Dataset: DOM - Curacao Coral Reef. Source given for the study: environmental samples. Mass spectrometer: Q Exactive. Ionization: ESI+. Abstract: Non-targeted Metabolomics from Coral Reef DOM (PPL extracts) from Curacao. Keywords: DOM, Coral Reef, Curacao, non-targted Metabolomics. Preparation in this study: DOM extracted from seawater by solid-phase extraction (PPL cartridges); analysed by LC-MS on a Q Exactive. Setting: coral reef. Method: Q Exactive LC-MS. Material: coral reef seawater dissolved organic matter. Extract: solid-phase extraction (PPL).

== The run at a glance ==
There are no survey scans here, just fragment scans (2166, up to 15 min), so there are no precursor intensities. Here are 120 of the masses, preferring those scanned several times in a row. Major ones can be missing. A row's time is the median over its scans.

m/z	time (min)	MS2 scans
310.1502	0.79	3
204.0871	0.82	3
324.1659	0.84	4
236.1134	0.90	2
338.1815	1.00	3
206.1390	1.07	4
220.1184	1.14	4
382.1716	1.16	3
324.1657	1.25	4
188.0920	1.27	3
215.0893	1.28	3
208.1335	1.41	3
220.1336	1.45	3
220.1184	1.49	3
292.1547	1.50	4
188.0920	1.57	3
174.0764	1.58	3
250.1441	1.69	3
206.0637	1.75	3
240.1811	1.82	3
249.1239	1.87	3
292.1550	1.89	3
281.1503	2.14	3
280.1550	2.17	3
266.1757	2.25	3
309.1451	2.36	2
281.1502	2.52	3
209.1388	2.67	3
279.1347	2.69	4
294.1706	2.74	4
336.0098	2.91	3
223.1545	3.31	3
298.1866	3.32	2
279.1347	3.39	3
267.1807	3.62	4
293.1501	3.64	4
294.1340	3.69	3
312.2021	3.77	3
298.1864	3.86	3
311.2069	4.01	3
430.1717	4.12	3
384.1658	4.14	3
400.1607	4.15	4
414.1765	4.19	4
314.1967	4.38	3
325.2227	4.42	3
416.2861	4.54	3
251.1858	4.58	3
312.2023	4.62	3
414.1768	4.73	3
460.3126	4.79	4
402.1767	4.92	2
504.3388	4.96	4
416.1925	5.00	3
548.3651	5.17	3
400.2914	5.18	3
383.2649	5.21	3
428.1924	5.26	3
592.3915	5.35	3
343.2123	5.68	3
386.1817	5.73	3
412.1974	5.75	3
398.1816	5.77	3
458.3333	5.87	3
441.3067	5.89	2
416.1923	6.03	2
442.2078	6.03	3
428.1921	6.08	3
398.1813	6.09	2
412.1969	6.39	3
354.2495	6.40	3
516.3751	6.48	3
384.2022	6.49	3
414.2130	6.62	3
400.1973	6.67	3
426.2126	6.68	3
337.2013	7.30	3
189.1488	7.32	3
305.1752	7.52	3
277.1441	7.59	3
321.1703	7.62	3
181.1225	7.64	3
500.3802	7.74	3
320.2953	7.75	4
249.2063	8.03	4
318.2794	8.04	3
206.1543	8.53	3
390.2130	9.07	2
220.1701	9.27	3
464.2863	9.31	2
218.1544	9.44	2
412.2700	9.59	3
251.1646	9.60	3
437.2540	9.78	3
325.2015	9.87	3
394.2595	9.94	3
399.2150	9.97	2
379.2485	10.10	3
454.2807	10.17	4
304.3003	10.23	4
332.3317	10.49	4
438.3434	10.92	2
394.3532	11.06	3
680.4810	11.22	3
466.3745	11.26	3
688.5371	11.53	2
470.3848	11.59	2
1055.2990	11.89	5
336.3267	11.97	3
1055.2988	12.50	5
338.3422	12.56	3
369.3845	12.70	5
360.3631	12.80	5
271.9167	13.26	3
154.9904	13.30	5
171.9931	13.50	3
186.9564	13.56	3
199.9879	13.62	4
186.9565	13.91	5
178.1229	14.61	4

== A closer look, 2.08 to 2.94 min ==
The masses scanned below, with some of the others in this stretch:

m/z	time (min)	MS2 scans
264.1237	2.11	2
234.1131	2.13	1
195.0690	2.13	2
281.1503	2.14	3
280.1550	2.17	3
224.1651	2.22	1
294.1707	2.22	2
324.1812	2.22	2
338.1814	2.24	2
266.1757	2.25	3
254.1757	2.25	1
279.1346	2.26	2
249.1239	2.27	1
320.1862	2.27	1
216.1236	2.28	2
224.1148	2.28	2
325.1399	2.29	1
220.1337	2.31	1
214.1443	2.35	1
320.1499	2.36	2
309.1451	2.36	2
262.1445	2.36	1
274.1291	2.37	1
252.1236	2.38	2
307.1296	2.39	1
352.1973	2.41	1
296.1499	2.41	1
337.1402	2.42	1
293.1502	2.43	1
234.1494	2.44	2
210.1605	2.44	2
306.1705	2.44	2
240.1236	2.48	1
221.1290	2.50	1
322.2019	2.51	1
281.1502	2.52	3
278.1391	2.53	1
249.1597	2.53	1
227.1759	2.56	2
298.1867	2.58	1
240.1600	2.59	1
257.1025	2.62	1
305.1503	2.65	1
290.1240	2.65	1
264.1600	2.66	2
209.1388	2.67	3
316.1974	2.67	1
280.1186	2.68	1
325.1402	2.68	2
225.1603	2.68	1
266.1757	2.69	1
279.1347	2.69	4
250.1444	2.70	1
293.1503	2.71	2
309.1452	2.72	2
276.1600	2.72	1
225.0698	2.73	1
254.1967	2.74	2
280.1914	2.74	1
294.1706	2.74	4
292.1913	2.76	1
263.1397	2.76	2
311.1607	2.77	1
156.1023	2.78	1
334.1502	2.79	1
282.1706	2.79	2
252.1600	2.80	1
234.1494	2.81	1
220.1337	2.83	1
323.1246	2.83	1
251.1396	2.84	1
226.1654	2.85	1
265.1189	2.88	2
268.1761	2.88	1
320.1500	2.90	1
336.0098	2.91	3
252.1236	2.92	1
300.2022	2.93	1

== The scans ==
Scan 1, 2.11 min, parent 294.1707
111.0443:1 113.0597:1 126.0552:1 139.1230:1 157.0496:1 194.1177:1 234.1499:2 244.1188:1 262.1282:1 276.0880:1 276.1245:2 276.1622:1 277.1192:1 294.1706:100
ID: Tentative composition C16H24NO4+. (p = 0.81).
Annotated peaks:
111.0443 C6H7O2+ (loss of C10H17NO2)
113.0597 C6H9O2+ (loss of C10H15NO2)
126.0552 C6H8NO2+ (loss of C10H16O2)
157.0496 C7H9O4+ (loss of C9H15N)
194.1177 C11H16NO2+ (loss of C5H8O2)
234.1499 C14H20NO2+ (loss of C2H4O2)
294.1706 C16H24NO4+ precursor

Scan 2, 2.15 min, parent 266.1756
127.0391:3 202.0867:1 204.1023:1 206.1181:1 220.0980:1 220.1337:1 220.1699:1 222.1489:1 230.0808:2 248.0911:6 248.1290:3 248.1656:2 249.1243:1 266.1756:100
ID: Tentative composition C15H24NO3+.

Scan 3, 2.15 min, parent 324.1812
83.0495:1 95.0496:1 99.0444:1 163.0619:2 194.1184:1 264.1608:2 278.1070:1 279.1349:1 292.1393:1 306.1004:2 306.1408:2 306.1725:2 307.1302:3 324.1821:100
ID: Tentative composition C17H26NO5+.

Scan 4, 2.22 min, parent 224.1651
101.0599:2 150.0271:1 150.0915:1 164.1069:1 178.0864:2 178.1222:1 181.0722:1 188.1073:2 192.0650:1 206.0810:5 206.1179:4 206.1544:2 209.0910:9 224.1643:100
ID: Composition C13H22NO2+; not identified further. A better scan would help confirm this.

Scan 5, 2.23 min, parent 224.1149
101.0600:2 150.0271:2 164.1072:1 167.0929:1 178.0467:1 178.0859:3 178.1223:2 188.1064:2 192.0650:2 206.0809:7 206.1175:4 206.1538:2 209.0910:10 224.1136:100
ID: Ion C9H14N5O2+, likely [M+H]+ of C9H13N5O2; structure open. A better scan would help confirm this. (p = 0.75).
Candidates for C9H13N5O2 [M+H]+, with the chance of each:
0.10 8-(dimethylamino)-3,7-dimethylpurine-2,6-dione, CN(C)c1nc2c(c(=O)[nH]c(=O)n2C)n1C
0.90 not listed
Annotated peaks:
101.0600 C5H9O2+ (loss of C4H5N5)
167.0929 C7H11N4O+ (loss of C2H3NO)
178.0859 C8H10N4O+•
192.0650 C8H8N4O2+•
206.0809 C9H10N4O2+•
209.0910 C8H11N5O2+•
224.1136 C9H14N5O2+ precursor

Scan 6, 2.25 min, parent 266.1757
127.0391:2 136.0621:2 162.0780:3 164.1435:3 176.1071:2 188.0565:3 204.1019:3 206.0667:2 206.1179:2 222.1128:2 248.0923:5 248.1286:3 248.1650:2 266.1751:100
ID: Composition C15H24NO3+; not identified further.

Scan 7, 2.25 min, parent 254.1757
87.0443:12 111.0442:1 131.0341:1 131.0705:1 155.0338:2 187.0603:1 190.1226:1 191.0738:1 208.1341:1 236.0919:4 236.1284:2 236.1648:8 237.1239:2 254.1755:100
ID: Tentative composition C14H24NO3+. (p = 0.75).
Annotated peaks:
87.0443 C4H7O2+ (loss of C10H17NO)
111.0442 C6H7O2+ (loss of C8H17NO)
131.0705 C6H11O3+ (loss of C8H13N)
190.1226 C12H16NO+
208.1341 C12H18NO2+ (loss of C2H6O)
236.1648 C14H22NO2+ (loss of H2O)
254.1755 C14H24NO3+ precursor

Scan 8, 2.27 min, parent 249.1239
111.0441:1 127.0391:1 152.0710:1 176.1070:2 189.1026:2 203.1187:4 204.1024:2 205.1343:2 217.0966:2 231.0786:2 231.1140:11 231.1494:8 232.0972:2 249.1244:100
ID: Composition C13H17N2O3+; not identified further. A better scan would help confirm this. (p = 0.96).
Annotated peaks:
111.0441 C6H7O2+ (loss of C7H10N2O)
127.0391 C6H7O3+ (loss of C7H10N2)
152.0710 C8H10NO2+ (loss of C5H7NO)
176.1070 C11H14NO+ (loss of C2H3NO2)
189.1026 C11H13N2O+ (loss of C2H4O2)
203.1187 C12H15N2O+ (loss of CH2O2)
204.1024 C12H14NO2+ (loss of CH3NO)
205.1343 C12H17N2O+ (loss of CO2)
217.0966 C12H13N2O2+ (loss of CH4O)
231.1140 C13H15N2O2+ (loss of H2O)
232.0972 C13H14NO3+ (loss of NH3)
249.1244 C13H17N2O3+ precursor

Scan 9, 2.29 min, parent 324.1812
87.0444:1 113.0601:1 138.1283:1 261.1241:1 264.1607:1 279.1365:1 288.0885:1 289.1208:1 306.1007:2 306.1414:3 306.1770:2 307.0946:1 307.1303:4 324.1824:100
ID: Tentative composition C17H26NO5+. A better scan would help confirm this.

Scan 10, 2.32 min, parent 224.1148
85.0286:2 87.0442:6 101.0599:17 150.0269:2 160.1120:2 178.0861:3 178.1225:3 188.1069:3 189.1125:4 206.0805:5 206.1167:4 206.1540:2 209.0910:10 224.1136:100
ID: Ion C9H14N5O2+, likely [M+H]+ of C9H13N5O2; structure open. A better scan would help confirm this. (p = 0.75).
Candidates for C9H13N5O2 [M+H]+, with the chance of each:
0.10 8-(dimethylamino)-3,7-dimethylpurine-2,6-dione, CN(C)c1nc2c(c(=O)[nH]c(=O)n2C)n1C
0.90 not listed
Annotated peaks:
85.0286 C4H5O2+ (loss of C5H9N5)
87.0442 C4H7O2+ (loss of C5H7N5)
101.0599 C5H9O2+ (loss of C4H5N5)
178.0861 C8H10N4O+•
206.0805 C9H10N4O2+•
209.0910 C8H11N5O2+•
224.1136 C9H14N5O2+ precursor

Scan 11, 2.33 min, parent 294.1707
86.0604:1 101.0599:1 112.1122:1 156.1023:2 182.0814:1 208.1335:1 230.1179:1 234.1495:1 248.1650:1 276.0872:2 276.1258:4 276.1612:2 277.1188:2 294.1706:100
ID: Tentative composition C16H24NO4+. (p = 0.82).
Annotated peaks:
86.0604 C4H8NO+
101.0599 C5H9O2+ (loss of C11H15NO2)
112.1122 C7H14N+ (loss of C9H10O4)
156.1023 C8H14NO2+ (loss of C8H10O2)
182.0814 C9H12NO3+ (loss of C7H12O)
208.1335 C12H18NO2+ (loss of C4H6O2)
230.1179 C14H16NO2+
234.1495 C14H20NO2+ (loss of C2H4O2)
248.1650 C15H22NO2+ (loss of CH2O2)
294.1706 C16H24NO4+ precursor

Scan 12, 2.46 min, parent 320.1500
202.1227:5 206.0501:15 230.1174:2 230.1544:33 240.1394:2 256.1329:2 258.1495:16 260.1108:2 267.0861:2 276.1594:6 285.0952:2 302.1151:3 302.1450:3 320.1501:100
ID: Ion C17H22NO5+, likely [M+H]+ of C17H21NO5; structure open. (p = 0.85).
Annotated peaks:
202.1227 C13H16NO+ (loss of C4H6O4)
230.1174 C14H16NO2+ (loss of C3H6O3)
230.1544 C15H20NO+ (loss of C2H2O4)
240.1394 C16H18NO+ (loss of CH4O4)
256.1329 C16H18NO2+ (loss of CH2O2 + H2O)
258.1495 C16H20NO2+ (loss of CH2O3)
276.1594 C16H22NO3+ (loss of CO2)
320.1501 C17H22NO5+ precursor

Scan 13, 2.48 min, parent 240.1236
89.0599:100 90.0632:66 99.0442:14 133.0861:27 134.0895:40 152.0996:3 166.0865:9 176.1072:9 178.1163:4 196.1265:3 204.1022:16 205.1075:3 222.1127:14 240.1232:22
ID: Ion C12H18NO4+, likely [M+H]+ of C12H17NO4; structure open. (p = 0.95).
Annotated peaks:
89.0599 C4H9O2+ (loss of C8H9NO2)
99.0442 C5H7O2+ (loss of C7H11NO2)
133.0861 C6H13O3+ (loss of C6H5NO)
166.0865 C9H12NO2+ (loss of C3H6O2)
176.1072 C11H14NO+ (loss of CH2O2 + H2O)
204.1022 C12H14NO2+ (loss of 2 H2O)
222.1127 C12H16NO3+ (loss of H2O)
240.1232 C12H18NO4+ precursor

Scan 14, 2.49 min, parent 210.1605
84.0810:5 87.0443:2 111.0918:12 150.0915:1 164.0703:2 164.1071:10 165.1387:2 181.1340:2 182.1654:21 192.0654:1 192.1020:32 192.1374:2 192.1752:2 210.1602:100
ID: Composition C11H20N3O+; not identified further. (p = 0.96). Likely class: Carboxylic acids and derivatives. A better scan would help confirm this.
Annotated peaks:
84.0810 C5H10N+ (loss of C6H10N2O)
111.0918 C6H11N2+ (loss of C5H9NO)
150.0915 C9H12NO+ (loss of C2H8N2)
164.1071 C10H14NO+ (loss of CH6N2)
165.1387 C10H17N2+ (loss of CH3NO)
181.1340 C10H17N2O+ (loss of CH3N)
182.1654 C10H20N3+ (loss of CO)
210.1602 C11H20N3O+ precursor

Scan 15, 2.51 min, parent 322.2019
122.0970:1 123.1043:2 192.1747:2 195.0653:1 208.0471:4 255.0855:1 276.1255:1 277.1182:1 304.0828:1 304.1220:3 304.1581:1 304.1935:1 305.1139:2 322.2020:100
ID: Tentative composition C18H28NO4+. This spectrum alone may not be enough to confirm it.

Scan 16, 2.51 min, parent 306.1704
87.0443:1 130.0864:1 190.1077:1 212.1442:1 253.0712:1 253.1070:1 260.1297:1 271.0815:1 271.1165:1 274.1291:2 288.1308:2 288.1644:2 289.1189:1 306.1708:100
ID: Tentative composition C17H24NO4+.

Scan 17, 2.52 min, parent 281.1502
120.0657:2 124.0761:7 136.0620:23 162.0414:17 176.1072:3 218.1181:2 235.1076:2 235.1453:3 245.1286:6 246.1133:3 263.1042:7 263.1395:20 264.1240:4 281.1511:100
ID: Tentative composition C14H21N2O4+.

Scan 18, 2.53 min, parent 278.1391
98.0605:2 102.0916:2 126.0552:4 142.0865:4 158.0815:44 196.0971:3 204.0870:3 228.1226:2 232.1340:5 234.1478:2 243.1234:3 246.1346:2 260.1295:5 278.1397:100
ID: Composition C15H20NO4+; not identified further. (p = 1.00).
Annotated peaks:
98.0605 C5H8NO+ (loss of C10H12O3)
102.0916 C5H12NO+ (loss of C10H8O3)
126.0552 C6H8NO2+ (loss of C9H12O2)
142.0865 C7H12NO2+ (loss of C8H8O2)
158.0815 C7H12NO3+ (loss of C8H8O)
196.0971 C10H14NO3+ (loss of C5H6O)
228.1226 C11H18NO4+ (loss of C4H2)
232.1340 C14H18NO2+ (loss of CH2O2)
278.1397 C15H20NO4+ precursor

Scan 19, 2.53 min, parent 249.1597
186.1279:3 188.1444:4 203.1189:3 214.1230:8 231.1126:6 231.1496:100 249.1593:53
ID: Ion C14H21N2O2+; neutral C14H20N2O2, RDBE 6; structure open.
Annotated peaks:
214.1230 C14H16NO+ (loss of H2O + NH3)
231.1496 C14H19N2O+ (loss of H2O)
249.1593 C14H21N2O2+ precursor

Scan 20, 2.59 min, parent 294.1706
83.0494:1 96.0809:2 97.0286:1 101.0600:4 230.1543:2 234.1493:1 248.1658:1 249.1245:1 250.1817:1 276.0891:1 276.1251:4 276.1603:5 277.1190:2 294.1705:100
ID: Tentative composition C16H24NO4+. (p = 0.82).
Annotated peaks:
83.0494 C5H7O+
96.0809 C6H10N+ (loss of C10H14O4)
97.0286 C5H5O2+ (loss of C11H19NO2)
101.0600 C5H9O2+ (loss of C11H15NO2)
230.1543 C15H20NO+ (loss of CH2O2 + H2O)
234.1493 C14H20NO2+ (loss of C2H4O2)
276.1603 C16H22NO3+ (loss of H2O)
294.1705 C16H24NO4+ precursor

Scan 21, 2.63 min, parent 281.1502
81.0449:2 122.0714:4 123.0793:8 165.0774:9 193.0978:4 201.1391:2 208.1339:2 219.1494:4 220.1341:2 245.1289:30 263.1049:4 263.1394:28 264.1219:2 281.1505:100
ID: Composition C14H21N2O4+; not identified further. (p = 1.00).
Annotated peaks:
81.0449 C4H5N2+
193.0978 C10H13N2O2+ (loss of C4H8O2)
201.1391 C13H17N2+ (loss of CH4O4)
208.1339 C12H18NO2+ (loss of C2H3NO2)
219.1494 C13H19N2O+ (loss of CH2O3)
220.1341 C13H18NO2+ (loss of CH3NO2)
245.1289 C14H17N2O2+ (loss of 2 H2O)
263.1394 C14H19N2O3+ (loss of H2O)
281.1505 C14H21N2O4+ precursor

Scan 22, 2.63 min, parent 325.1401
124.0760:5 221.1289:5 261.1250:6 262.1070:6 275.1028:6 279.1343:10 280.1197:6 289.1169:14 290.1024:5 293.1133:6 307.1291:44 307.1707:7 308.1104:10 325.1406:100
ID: Composition C15H21N2O6+; not identified further. (p = 0.99).
Annotated peaks:
124.0760 C7H10NO+
221.1289 C12H17N2O2+ (loss of C3H4O4)
262.1070 C14H16NO4+ (loss of CH5NO2)
275.1028 C14H15N2O4+
279.1343 C14H19N2O4+ (loss of CH2O2)
290.1024 C15H16NO5+ (loss of H2O + NH3)
293.1133 C14H17N2O5+ (loss of CH4O)
307.1291 C15H19N2O5+ (loss of H2O)
325.1406 C15H21N2O6+ precursor

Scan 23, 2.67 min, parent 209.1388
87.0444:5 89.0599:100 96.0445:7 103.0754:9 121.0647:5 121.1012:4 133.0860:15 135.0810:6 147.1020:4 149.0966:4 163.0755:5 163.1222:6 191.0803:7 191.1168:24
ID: Tentative formulas, best first: C9H21O5+ 0.56. Top candidate: [M+H]+ of C9H20O5. If C9H21O5+: assigned product ions: 133.0860 C6H13O3+, 121.0647 C8H9O+, 103.0754 C5H11O2+, 89.0599 C4H9O2+, 87.0444 C4H7O2+.

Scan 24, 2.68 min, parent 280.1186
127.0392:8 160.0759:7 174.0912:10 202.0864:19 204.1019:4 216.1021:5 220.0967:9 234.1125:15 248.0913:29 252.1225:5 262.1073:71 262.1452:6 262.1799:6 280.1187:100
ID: Composition C14H18NO5+; not identified further. (p = 1.00).
Annotated peaks:
127.0392 C6H7O3+ (loss of C8H11NO2)
160.0759 C10H10NO+ (loss of C4H8O4)
174.0912 C11H12NO+ (loss of C3H6O4)
202.0864 C12H12NO2+ (loss of C2H6O3)
204.1019 C12H14NO2+ (loss of C2H4O3)
216.1021 C13H14NO2+ (loss of CH2O2 + H2O)
220.0967 C12H14NO3+ (loss of C2H4O2)
234.1125 C13H16NO3+ (loss of CH2O2)
248.0913 C13H14NO4+ (loss of CH4O)
252.1225 C13H18NO4+ (loss of CO)
262.1073 C14H16NO4+ (loss of H2O)
280.1187 C14H18NO5+ precursor

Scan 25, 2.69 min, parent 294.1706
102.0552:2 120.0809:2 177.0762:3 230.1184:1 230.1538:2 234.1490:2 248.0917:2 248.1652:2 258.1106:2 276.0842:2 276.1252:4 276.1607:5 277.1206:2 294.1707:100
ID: Composition C16H24NO4+; not identified further. A better scan would help confirm this. (p = 0.95).
Annotated peaks:
102.0552 C4H8NO2+ (loss of C12H16O2)
120.0809 C8H10N+ (loss of C8H14O4)
230.1184 C14H16NO2+
230.1538 C15H20NO+ (loss of CH2O2 + H2O)
234.1490 C14H20NO2+ (loss of C2H4O2)
248.1652 C15H22NO2+ (loss of CH2O2)
276.1607 C16H22NO3+ (loss of H2O)
294.1707 C16H24NO4+ precursor

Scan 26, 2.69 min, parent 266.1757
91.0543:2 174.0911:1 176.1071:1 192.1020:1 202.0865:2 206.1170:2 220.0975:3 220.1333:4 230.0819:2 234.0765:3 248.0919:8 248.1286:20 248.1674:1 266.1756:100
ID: Composition C15H24NO3+; not identified further.

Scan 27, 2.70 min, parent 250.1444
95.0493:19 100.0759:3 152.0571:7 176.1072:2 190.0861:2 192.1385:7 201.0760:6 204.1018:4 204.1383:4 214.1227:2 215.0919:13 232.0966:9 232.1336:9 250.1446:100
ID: Composition C14H20NO3+; not identified further. (p = 1.00).
Annotated peaks:
95.0493 C6H7O+ (loss of C8H13NO2)
100.0759 C5H10NO+ (loss of C9H10O2)
176.1072 C11H14NO+ (loss of C3H6O2)
190.0861 C11H12NO2+ (loss of C3H8O)
192.1385 C12H18NO+ (loss of C2H2O2)
204.1018 C12H14NO2+ (loss of C2H6O)
204.1383 C13H18NO+ (loss of CH2O2)
214.1227 C14H16NO+ (loss of 2 H2O)
232.1336 C14H18NO2+ (loss of H2O)
250.1446 C14H20NO3+ precursor

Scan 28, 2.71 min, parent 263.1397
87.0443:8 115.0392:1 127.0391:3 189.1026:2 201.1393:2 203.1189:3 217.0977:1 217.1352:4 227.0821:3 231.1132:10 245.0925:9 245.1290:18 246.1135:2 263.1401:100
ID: Tentative composition C14H19N2O3+. (p = 0.75).
Annotated peaks:
87.0443 C4H7O2+ (loss of C10H12N2O)
115.0392 C5H7O3+ (loss of C9H12N2)
127.0391 C6H7O3+ (loss of C8H12N2)
189.1026 C11H13N2O+ (loss of C3H6O2)
201.1393 C13H17N2+ (loss of CH2O3)
203.1189 C12H15N2O+ (loss of C2H4O2)
217.0977 C12H13N2O2+ (loss of C2H6O)
231.1132 C13H15N2O2+ (loss of CH4O)
245.1290 C14H17N2O2+ (loss of H2O)
246.1135 C14H16NO3+ (loss of NH3)
263.1401 C14H19N2O3+ precursor

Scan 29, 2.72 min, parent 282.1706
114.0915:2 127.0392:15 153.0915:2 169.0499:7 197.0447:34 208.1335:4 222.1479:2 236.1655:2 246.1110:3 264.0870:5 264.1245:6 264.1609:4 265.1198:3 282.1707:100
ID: Ion C15H24NO4+, likely [M+H]+ of C15H23NO4; structure open.

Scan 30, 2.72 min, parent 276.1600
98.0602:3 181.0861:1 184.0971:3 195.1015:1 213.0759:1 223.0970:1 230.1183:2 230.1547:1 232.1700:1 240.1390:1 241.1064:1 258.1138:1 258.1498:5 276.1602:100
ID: Composition C16H22NO3+; not identified further. (p = 0.99).
Annotated peaks:
98.0602 C5H8NO+ (loss of C11H14O2)
181.0861 C10H13O3+ (loss of C6H9N)
184.0971 C9H14NO3+ (loss of C7H8)
195.1015 C11H15O3+ (loss of C5H7N)
230.1183 C14H16NO2+ (loss of C2H6O)
230.1547 C15H20NO+ (loss of CH2O2)
232.1700 C15H22NO+ (loss of CO2)
240.1390 C16H18NO+ (loss of 2 H2O)
258.1498 C16H20NO2+ (loss of H2O)
276.1602 C16H22NO3+ precursor

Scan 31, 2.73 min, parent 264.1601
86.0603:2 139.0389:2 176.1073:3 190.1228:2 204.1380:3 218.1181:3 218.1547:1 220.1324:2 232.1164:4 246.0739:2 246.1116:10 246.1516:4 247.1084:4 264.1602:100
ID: Tentative composition C15H22NO3+.

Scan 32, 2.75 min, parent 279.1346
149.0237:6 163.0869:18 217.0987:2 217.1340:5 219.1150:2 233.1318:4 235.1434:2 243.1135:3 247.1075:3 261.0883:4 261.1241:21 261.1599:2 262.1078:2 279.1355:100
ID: Composition C14H19N2O4+; not identified further. (p = 0.95).
Annotated peaks:
149.0237 C8H5O3+ (loss of C6H14N2O)
163.0869 C9H11N2O+ (loss of C5H8O3)
217.1340 C13H17N2O+ (loss of CH2O3)
235.1434 C13H19N2O2+ (loss of CO2)
243.1135 C14H15N2O2+ (loss of 2 H2O)
247.1075 C13H15N2O3+ (loss of CH4O)
261.1241 C14H17N2O3+ (loss of H2O)
262.1078 C14H16NO4+ (loss of NH3)
279.1355 C14H19N2O4+ precursor

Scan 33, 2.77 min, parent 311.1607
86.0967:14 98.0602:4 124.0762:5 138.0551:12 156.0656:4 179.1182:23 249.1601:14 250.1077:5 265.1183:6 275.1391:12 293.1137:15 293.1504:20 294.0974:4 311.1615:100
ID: Tentative composition C15H23N2O5+. (p = 0.65).
Annotated peaks:
86.0967 C5H12N+
98.0602 C5H8NO+
124.0762 C7H10NO+ (loss of C8H13NO4)
138.0551 C7H8NO2+ (loss of C8H15NO3)
156.0656 C7H10NO3+ (loss of C8H13NO2)
179.1182 C10H15N2O+ (loss of C5H8O4)
249.1601 C14H21N2O2+ (loss of CH2O3)
250.1077 C13H16NO4+ (loss of C2H7NO)
265.1183 C13H17N2O4+ (loss of C2H6O)
275.1391 C15H19N2O3+ (loss of 2 H2O)
293.1504 C15H21N2O4+ (loss of H2O)
311.1615 C15H23N2O5+ precursor

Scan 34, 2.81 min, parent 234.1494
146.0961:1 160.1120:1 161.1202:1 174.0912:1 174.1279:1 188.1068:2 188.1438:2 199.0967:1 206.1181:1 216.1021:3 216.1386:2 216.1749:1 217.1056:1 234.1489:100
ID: Composition C14H20NO2+; not identified further. (p = 0.93).
Annotated peaks:
146.0961 C10H12N+ (loss of C4H8O2)
160.1120 C11H14N+ (loss of C3H6O2)
161.1202 C11H15N+•
174.0912 C11H12NO+ (loss of C3H8O)
174.1279 C12H16N+ (loss of C2H4O2)
188.1068 C12H14NO+ (loss of C2H6O)
188.1438 C13H18N+ (loss of CH2O2)
206.1181 C12H16NO2+ (loss of C2H4)
216.1386 C14H18NO+ (loss of H2O)
234.1489 C14H20NO2+ precursor

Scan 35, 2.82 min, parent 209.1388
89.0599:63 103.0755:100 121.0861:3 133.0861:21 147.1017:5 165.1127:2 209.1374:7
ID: Composition C9H21O5+; not identified further. (p = 1.00). Likely class: Organooxygen compounds.
Annotated peaks:
89.0599 C4H9O2+ (loss of C5H12O3)
103.0755 C5H11O2+ (loss of C4H10O3)
133.0861 C6H13O3+ (loss of C3H8O2)
147.1017 C7H15O3+ (loss of C2H6O2)
209.1374 C9H21O5+ precursor

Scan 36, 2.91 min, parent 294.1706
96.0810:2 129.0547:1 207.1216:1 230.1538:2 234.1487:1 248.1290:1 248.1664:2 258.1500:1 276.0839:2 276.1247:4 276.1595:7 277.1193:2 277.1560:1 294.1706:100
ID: Composition C16H24NO4+; not identified further. (p = 1.00).
Annotated peaks:
96.0810 C6H10N+ (loss of C10H14O4)
129.0547 C6H9O3+ (loss of C10H15NO)
230.1538 C15H20NO+ (loss of CH2O2 + H2O)
234.1487 C14H20NO2+ (loss of C2H4O2)
248.1290 C14H18NO3+ (loss of C2H6O)
258.1500 C16H20NO2+ (loss of 2 H2O)
276.1595 C16H22NO3+ (loss of H2O)
294.1706 C16H24NO4+ precursor

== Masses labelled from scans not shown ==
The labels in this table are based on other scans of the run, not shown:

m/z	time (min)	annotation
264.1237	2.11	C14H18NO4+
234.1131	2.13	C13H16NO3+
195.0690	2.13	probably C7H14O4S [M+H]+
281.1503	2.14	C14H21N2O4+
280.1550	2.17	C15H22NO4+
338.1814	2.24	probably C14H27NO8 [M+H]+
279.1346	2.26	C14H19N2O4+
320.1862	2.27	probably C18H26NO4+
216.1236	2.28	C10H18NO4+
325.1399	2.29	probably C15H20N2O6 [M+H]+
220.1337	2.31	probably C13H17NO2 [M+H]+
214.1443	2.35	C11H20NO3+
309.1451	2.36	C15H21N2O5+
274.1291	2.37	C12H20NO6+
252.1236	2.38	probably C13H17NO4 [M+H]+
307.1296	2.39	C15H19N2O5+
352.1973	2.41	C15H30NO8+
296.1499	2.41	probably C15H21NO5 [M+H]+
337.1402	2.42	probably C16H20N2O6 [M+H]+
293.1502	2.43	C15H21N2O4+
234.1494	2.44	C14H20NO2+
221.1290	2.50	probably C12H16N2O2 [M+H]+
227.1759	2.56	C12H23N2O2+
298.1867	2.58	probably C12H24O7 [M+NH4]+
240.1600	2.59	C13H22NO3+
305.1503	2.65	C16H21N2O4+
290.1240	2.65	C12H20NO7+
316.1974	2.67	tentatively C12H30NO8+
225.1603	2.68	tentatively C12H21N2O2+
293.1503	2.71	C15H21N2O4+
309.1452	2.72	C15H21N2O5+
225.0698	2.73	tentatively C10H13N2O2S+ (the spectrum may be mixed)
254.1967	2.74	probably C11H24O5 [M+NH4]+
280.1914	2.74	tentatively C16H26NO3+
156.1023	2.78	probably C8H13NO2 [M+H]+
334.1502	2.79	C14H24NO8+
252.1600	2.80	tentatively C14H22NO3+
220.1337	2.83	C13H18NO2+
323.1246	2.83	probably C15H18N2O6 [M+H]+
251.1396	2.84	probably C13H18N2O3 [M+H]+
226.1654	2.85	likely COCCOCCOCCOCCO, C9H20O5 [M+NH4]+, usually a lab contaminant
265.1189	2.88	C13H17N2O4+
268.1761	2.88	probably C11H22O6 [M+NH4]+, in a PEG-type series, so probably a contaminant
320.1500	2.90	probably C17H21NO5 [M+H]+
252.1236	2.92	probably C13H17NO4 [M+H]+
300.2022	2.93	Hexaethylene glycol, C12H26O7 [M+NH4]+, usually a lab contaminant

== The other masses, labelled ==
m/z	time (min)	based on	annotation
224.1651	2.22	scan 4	probably C13H22NO2+
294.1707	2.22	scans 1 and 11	tentatively C16H24NO4+
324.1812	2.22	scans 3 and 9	tentatively C17H26NO5+
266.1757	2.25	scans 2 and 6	tentatively C15H24NO3+
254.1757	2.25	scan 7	tentatively C14H24NO3+
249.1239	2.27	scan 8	probably C13H17N2O3+
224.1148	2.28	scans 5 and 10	probably C9H13N5O2 [M+H]+
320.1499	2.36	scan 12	probably C17H21NO5 [M+H]+
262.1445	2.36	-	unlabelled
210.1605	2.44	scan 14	probably C11H20N3O+
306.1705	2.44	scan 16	tentatively C17H24NO4+
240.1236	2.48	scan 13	probably C12H17NO4 [M+H]+
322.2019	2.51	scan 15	tentatively C18H28NO4+
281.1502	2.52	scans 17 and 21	tentatively C14H21N2O4+
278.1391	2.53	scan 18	C15H20NO4+
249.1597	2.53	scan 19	C14H21N2O2+
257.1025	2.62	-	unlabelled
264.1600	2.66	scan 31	tentatively C15H22NO3+
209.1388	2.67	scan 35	C9H21O5+
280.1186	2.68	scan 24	C14H18NO5+
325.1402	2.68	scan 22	C15H21N2O6+
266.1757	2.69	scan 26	probably C15H24NO3+
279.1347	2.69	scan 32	C14H19N2O4+
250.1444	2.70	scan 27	C14H20NO3+
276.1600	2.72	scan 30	C16H22NO3+
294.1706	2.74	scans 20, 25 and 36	tentatively C16H24NO4+
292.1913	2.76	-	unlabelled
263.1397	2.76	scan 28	tentatively C14H19N2O3+
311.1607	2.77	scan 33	tentatively C15H23N2O5+
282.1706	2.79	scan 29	probably C15H23NO4 [M+H]+
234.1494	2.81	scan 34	C14H20NO2+
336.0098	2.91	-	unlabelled